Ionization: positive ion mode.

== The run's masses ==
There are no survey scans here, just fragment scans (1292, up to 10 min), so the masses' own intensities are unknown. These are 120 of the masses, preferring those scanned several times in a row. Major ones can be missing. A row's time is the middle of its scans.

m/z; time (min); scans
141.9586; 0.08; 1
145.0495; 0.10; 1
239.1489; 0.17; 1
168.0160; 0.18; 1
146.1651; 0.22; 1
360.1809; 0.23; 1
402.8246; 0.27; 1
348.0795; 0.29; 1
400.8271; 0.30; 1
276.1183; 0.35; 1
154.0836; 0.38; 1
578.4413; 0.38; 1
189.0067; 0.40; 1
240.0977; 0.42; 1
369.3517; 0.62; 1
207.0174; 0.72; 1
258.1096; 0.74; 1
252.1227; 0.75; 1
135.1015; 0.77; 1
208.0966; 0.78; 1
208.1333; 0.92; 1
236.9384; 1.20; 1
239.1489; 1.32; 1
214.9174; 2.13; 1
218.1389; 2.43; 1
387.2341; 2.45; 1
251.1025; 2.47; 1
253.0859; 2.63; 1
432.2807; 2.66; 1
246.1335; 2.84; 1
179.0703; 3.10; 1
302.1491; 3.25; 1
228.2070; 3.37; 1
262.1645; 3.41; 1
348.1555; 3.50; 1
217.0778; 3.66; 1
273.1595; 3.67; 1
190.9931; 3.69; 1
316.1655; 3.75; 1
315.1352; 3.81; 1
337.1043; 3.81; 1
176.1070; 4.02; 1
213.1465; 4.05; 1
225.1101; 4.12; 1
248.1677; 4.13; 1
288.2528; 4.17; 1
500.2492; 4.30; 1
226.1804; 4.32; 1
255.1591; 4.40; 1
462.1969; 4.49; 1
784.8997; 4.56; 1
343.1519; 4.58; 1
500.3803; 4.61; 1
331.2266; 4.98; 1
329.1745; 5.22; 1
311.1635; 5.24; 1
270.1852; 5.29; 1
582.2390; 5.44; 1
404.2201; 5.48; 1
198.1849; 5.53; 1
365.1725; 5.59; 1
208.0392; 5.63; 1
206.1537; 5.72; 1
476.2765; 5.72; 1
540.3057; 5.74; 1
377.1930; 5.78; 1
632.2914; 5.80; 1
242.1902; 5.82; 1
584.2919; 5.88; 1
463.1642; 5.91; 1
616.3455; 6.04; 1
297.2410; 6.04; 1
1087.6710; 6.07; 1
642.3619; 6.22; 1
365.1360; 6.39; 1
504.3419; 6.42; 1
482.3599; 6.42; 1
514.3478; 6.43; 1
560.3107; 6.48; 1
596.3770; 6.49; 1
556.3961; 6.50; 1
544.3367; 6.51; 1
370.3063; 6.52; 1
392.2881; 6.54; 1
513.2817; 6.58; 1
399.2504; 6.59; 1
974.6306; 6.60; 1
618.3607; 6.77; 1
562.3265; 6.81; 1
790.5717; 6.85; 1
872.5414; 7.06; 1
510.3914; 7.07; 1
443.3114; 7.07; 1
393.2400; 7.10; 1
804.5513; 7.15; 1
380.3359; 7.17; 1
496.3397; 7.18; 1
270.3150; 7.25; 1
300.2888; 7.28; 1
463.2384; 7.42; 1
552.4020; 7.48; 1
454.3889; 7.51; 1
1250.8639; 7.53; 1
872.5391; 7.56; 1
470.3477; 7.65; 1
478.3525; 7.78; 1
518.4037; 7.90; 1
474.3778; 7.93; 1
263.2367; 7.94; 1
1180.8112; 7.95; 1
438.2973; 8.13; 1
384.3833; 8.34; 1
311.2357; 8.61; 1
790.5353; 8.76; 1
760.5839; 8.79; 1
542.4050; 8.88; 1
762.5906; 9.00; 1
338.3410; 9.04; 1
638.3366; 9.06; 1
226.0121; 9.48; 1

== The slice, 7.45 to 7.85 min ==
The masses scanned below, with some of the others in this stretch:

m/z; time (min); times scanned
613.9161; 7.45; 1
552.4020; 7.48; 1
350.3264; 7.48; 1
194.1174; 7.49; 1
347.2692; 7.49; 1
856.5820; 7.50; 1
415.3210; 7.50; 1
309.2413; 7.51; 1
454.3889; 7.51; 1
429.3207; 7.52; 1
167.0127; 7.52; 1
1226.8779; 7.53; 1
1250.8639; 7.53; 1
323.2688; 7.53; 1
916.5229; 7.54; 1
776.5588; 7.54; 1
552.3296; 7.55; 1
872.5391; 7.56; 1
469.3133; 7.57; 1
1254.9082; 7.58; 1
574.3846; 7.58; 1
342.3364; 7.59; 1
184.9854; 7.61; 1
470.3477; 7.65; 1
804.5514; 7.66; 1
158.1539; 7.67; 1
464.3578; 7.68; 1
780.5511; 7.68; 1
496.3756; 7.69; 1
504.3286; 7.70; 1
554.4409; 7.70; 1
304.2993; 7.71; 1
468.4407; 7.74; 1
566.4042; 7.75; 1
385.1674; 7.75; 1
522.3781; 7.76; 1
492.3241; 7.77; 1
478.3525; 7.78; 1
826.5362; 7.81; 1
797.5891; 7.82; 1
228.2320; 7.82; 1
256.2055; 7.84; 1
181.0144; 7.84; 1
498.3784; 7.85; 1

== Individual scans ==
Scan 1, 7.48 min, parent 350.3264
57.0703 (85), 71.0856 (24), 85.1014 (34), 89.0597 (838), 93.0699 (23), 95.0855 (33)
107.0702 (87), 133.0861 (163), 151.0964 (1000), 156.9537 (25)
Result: Tentatively 2-[2-(2-tridecoxyethoxy)ethoxy]ethanol, CCCCCCCCCCCCCOCCOCCOCCO or a related isomer (C19H40O4, [M+NH4]+). Estimated probability 0.50. Class: Organooxygen compounds.
Assigned peaks:
- m/z 151.0964 C6H15O4+
- m/z 107.0702 C4H11O3+
- m/z 57.0703 C4H9+

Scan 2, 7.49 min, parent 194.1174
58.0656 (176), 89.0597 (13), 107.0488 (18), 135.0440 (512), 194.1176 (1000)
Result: [M]+ of C11H16NO2; best candidate, uncertain: (4-carboxyphenyl)methyl-trimethylazanium, C[N+](C)(C)Cc1ccc(C(=O)O)cc1. Estimated probability 0.58.
Structure candidates for C11H16NO2 [M]+, most likely first:
- (4-carboxyphenyl)methyl-trimethylazanium, C[N+](C)(C)Cc1ccc(C(=O)O)cc1, p=58%
- (3-carboxyphenyl)methyl-trimethylazanium, C[N+](C)(C)Cc1cccc(C(=O)O)c1, p=6%
- none of these, p=36%
Assigned peaks:
- m/z 194.1176 C11H16NO2+ (precursor)
- m/z 135.0440 C8H7O2+
- m/z 58.0656 C3H8N+

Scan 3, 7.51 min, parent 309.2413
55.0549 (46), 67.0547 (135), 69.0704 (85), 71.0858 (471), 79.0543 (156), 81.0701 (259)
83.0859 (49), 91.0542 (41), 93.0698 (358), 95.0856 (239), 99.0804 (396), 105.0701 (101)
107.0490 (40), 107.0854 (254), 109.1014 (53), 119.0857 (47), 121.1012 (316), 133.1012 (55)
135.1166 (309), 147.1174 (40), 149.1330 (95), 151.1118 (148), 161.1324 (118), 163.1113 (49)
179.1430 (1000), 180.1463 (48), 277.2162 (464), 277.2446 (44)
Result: A weak lead: FA 18:3;O methyl ester, C19H32O3, [M+H]+. Estimated probability 0.65.
Assigned peaks:
- m/z 277.2162 C18H29O2+
- m/z 179.1430 C12H19O+
- m/z 163.1113 C11H15O+
- m/z 161.1324 C12H17+
- m/z 151.1118 C10H15O+
- m/z 149.1330 C11H17+
- m/z 135.1166 C10H15+
- m/z 133.1012 C10H13+
- m/z 121.1012 C9H13+
- m/z 119.0857 C9H11+
- m/z 109.1014 C8H13+
- m/z 107.0854 C8H11+
- m/z 105.0701 C8H9+
- m/z 99.0804 C6H11O+
- m/z 95.0856 C7H11+
- m/z 93.0698 C7H9+
- m/z 91.0542 C7H7+
- m/z 83.0859 C6H11+
- m/z 81.0701 C6H9+
- m/z 79.0543 C6H7+
- m/z 71.0858 C5H11+
- m/z 69.0704 C5H9+
- m/z 67.0547 C5H7+
- m/z 55.0549 C4H7+

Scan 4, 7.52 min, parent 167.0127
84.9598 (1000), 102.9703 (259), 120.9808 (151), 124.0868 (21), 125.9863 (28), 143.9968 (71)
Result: Reads as inorganic or metal-containing ion. Estimated probability 0.80.

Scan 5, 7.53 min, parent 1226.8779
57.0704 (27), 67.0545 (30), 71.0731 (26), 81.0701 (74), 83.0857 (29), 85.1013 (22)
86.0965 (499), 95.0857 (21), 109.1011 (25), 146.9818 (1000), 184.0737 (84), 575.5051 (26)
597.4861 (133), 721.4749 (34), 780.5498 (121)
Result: Low-mass fragments fit 86.0965 C5H12N+, 81.0701 C6H9+. No confident formula. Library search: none.

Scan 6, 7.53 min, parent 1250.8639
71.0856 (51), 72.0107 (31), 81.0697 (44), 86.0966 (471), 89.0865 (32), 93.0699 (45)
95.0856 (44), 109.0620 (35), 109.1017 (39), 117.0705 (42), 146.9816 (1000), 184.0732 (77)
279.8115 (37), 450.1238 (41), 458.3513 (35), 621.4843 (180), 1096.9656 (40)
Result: Low-mass fragments fit 86.0966 C5H12N+, 71.0856 C5H11+. No confident formula. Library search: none.

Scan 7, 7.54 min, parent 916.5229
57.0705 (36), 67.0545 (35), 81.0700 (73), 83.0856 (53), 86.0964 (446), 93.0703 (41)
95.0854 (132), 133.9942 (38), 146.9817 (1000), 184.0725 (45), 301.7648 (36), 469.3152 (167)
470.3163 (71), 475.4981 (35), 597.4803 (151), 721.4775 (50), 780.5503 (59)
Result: Low-mass fragments fit 95.0854 C7H11+, 86.0964 C5H12N+, 83.0856 C6H11+, 81.0700 C6H9+. No confident formula. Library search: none.

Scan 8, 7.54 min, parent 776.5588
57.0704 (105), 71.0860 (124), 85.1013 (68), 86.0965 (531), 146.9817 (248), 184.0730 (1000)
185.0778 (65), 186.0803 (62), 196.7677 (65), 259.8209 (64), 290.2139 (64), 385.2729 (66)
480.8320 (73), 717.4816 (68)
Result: Best ion formula, uncertain: C45H79NO7P+.
Assigned peaks:
- m/z 184.0730 C5H15NO4P+
- m/z 86.0965 C5H12N+
- m/z 85.1013 C6H13+
- m/z 71.0860 C5H11+
- m/z 57.0704 C4H9+

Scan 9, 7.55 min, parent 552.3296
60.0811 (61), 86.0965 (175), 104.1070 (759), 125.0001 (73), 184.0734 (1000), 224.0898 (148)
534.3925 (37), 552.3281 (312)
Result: A weak lead: LPC 18:2;O2, C26H50NO9P, [M+H]+. Estimated probability 0.91.
Assigned peaks:
- m/z 552.3281 C26H51NO9P+ (precursor)
- m/z 184.0734 C5H15NO4P+
- m/z 125.0001 C2H6O4P+
- m/z 104.1070 C5H14NO+
- m/z 86.0965 C5H12N+
- m/z 60.0811 C3H10N+

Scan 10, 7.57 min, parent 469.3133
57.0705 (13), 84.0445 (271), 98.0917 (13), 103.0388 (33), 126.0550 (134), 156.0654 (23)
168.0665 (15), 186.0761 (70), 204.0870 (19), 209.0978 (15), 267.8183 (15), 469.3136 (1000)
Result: Ion formula C24H46NaO7+; adduct and structure open. This ion alone may not settle the call.

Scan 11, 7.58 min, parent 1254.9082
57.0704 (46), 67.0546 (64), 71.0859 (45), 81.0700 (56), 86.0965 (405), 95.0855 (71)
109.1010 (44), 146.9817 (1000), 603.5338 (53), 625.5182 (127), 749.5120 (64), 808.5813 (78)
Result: Low-mass fragments fit 95.0855 C7H11+, 86.0965 C5H12N+, 81.0700 C6H9+, 67.0546 C5H7+. No confident formula. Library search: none.

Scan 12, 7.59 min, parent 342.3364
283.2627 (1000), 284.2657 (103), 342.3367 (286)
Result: Tentatively hexadecanoylcholine, CCCCCCCCCCCCCCCC(=O)OCC[N+](C)(C)C or a related isomer (C21H44NO2, [M]+). Estimated probability 0.67. Class: Organonitrogen compounds.
Assigned peaks:
- m/z 342.3367 C21H44NO2+ (precursor)
- m/z 283.2627 C18H35O2+

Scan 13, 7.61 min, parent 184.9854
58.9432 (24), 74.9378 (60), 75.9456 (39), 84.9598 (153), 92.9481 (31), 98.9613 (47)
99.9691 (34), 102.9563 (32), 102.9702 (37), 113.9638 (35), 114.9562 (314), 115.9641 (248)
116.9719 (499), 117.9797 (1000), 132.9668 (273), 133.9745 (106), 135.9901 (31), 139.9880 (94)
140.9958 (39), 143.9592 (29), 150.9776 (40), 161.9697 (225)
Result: Reads as inorganic or metal-containing ion. Estimated probability 0.80.

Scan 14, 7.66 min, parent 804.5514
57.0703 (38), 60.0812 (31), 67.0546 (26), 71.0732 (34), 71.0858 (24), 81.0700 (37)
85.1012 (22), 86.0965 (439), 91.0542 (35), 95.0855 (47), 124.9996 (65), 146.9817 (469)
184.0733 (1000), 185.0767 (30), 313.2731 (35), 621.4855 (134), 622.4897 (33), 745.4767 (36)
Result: Best ion formula, uncertain: C44H80NNaO8P+. Estimated probability 0.88. Class: Glycerophospholipids.
Assigned peaks:
- m/z 146.9817 C2H5NaO4P+
- m/z 95.0855 C7H11+
- m/z 86.0965 C5H12N+

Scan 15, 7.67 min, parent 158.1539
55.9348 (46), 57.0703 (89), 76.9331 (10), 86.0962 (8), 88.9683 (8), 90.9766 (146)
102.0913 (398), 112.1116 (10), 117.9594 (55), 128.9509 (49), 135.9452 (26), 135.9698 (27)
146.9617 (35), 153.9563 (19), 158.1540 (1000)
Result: Ion C9H20NO+, likely [M+H]+ of C9H19NO; structure open. This scan alone may not settle the call. Estimated probability 0.84.
Assigned peaks:
- m/z 158.1540 C9H20NO+ (precursor)
- m/z 102.0913 C5H12NO+
- m/z 57.0703 C4H9+

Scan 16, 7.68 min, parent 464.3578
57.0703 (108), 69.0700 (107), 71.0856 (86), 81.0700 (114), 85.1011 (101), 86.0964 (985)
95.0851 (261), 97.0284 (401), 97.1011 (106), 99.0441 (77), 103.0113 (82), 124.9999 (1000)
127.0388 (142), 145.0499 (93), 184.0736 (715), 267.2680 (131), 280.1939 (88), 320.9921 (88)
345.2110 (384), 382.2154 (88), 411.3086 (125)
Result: Low-mass fragments fit 127.0388 C6H7O3+, 99.0441 C5H7O2+, 97.1011 C7H13+, 97.0284 C5H5O2+, 95.0851 C7H11+, 86.0964 C5H12N+, 85.1011 C6H13+, 81.0700 C6H9+, 71.0856 C5H11+, 69.0700 C5H9+, 57.0703 C4H9+. No confident formula. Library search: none.

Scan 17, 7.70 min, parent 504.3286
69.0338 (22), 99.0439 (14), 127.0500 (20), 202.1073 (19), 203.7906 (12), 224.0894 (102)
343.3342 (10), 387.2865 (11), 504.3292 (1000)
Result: Ion C27H47NNaO6+, likely [M+Na]+ of C27H47NO6; structure open. Estimated probability 0.89.
Assigned peaks:
- m/z 504.3292 C27H47NNaO6+ (precursor)
- m/z 387.2865 C23H40NaO3+
- m/z 224.0894 C9H15NNaO4+
- m/z 202.1073 C9H16NO4+
- m/z 99.0439 C5H7O2+
- m/z 69.0338 C4H5O+

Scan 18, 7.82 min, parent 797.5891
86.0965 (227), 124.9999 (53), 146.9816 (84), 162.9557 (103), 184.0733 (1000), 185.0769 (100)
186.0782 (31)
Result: Best ion formula, uncertain: C45H83NO8P+.

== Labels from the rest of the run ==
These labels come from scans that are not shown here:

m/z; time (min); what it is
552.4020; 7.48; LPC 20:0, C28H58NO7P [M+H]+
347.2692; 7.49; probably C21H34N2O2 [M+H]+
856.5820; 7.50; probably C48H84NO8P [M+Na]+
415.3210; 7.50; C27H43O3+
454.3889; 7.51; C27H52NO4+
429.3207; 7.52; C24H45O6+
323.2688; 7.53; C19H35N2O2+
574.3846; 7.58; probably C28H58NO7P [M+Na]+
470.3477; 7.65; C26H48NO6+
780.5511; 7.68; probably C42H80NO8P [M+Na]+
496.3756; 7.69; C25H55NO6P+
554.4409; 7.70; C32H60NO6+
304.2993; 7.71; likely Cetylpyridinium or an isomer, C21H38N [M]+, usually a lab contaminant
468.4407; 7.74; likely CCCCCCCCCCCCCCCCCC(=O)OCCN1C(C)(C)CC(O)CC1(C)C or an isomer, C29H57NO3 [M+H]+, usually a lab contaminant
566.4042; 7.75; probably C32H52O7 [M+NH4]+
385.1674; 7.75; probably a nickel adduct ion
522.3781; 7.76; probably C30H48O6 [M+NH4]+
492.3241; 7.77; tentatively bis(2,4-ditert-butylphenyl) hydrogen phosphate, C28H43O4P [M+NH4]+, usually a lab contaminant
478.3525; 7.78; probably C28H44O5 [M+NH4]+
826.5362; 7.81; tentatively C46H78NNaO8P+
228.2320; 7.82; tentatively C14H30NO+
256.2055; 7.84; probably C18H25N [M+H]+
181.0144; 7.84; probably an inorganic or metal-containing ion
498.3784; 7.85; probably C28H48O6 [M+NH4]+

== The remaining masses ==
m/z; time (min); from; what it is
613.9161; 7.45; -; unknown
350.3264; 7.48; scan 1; tentatively 2-[2-(2-tridecoxyethoxy)ethoxy]ethanol or an isomer, C19H40O4 [M+NH4]+, usually a lab contaminant
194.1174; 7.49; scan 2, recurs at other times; tentatively (4-carboxyphenyl)methyl-trimethylazanium, C11H16NO2 [M]+, usually a lab contaminant (perhaps background, or a peak's tail)
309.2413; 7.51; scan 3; tentatively FA 18:3;O methyl ester, C19H32O3 [M+H]+
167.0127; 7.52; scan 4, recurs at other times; probably an inorganic or metal-containing ion (perhaps background, or a peak's tail)
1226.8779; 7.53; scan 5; unknown
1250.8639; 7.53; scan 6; unknown
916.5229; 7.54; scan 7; unknown
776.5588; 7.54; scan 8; tentatively C45H79NO7P+
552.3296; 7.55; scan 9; tentatively LPC 18:2;O2, C26H50NO9P [M+H]+
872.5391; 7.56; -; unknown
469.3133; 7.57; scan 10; probably C24H46NaO7+
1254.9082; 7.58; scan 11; unknown
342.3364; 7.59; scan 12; tentatively hexadecanoylcholine or an isomer, C21H44NO2 [M]+
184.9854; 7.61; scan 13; probably an inorganic or metal-containing ion
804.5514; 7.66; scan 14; tentatively C44H80NNaO8P+
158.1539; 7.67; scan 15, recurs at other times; probably C9H19NO [M+H]+ (perhaps background, or a peak's tail)
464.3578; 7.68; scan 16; unknown
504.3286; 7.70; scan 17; probably C27H47NO6 [M+Na]+
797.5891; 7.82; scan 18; perhaps an isotope peak of C45H83NO8P+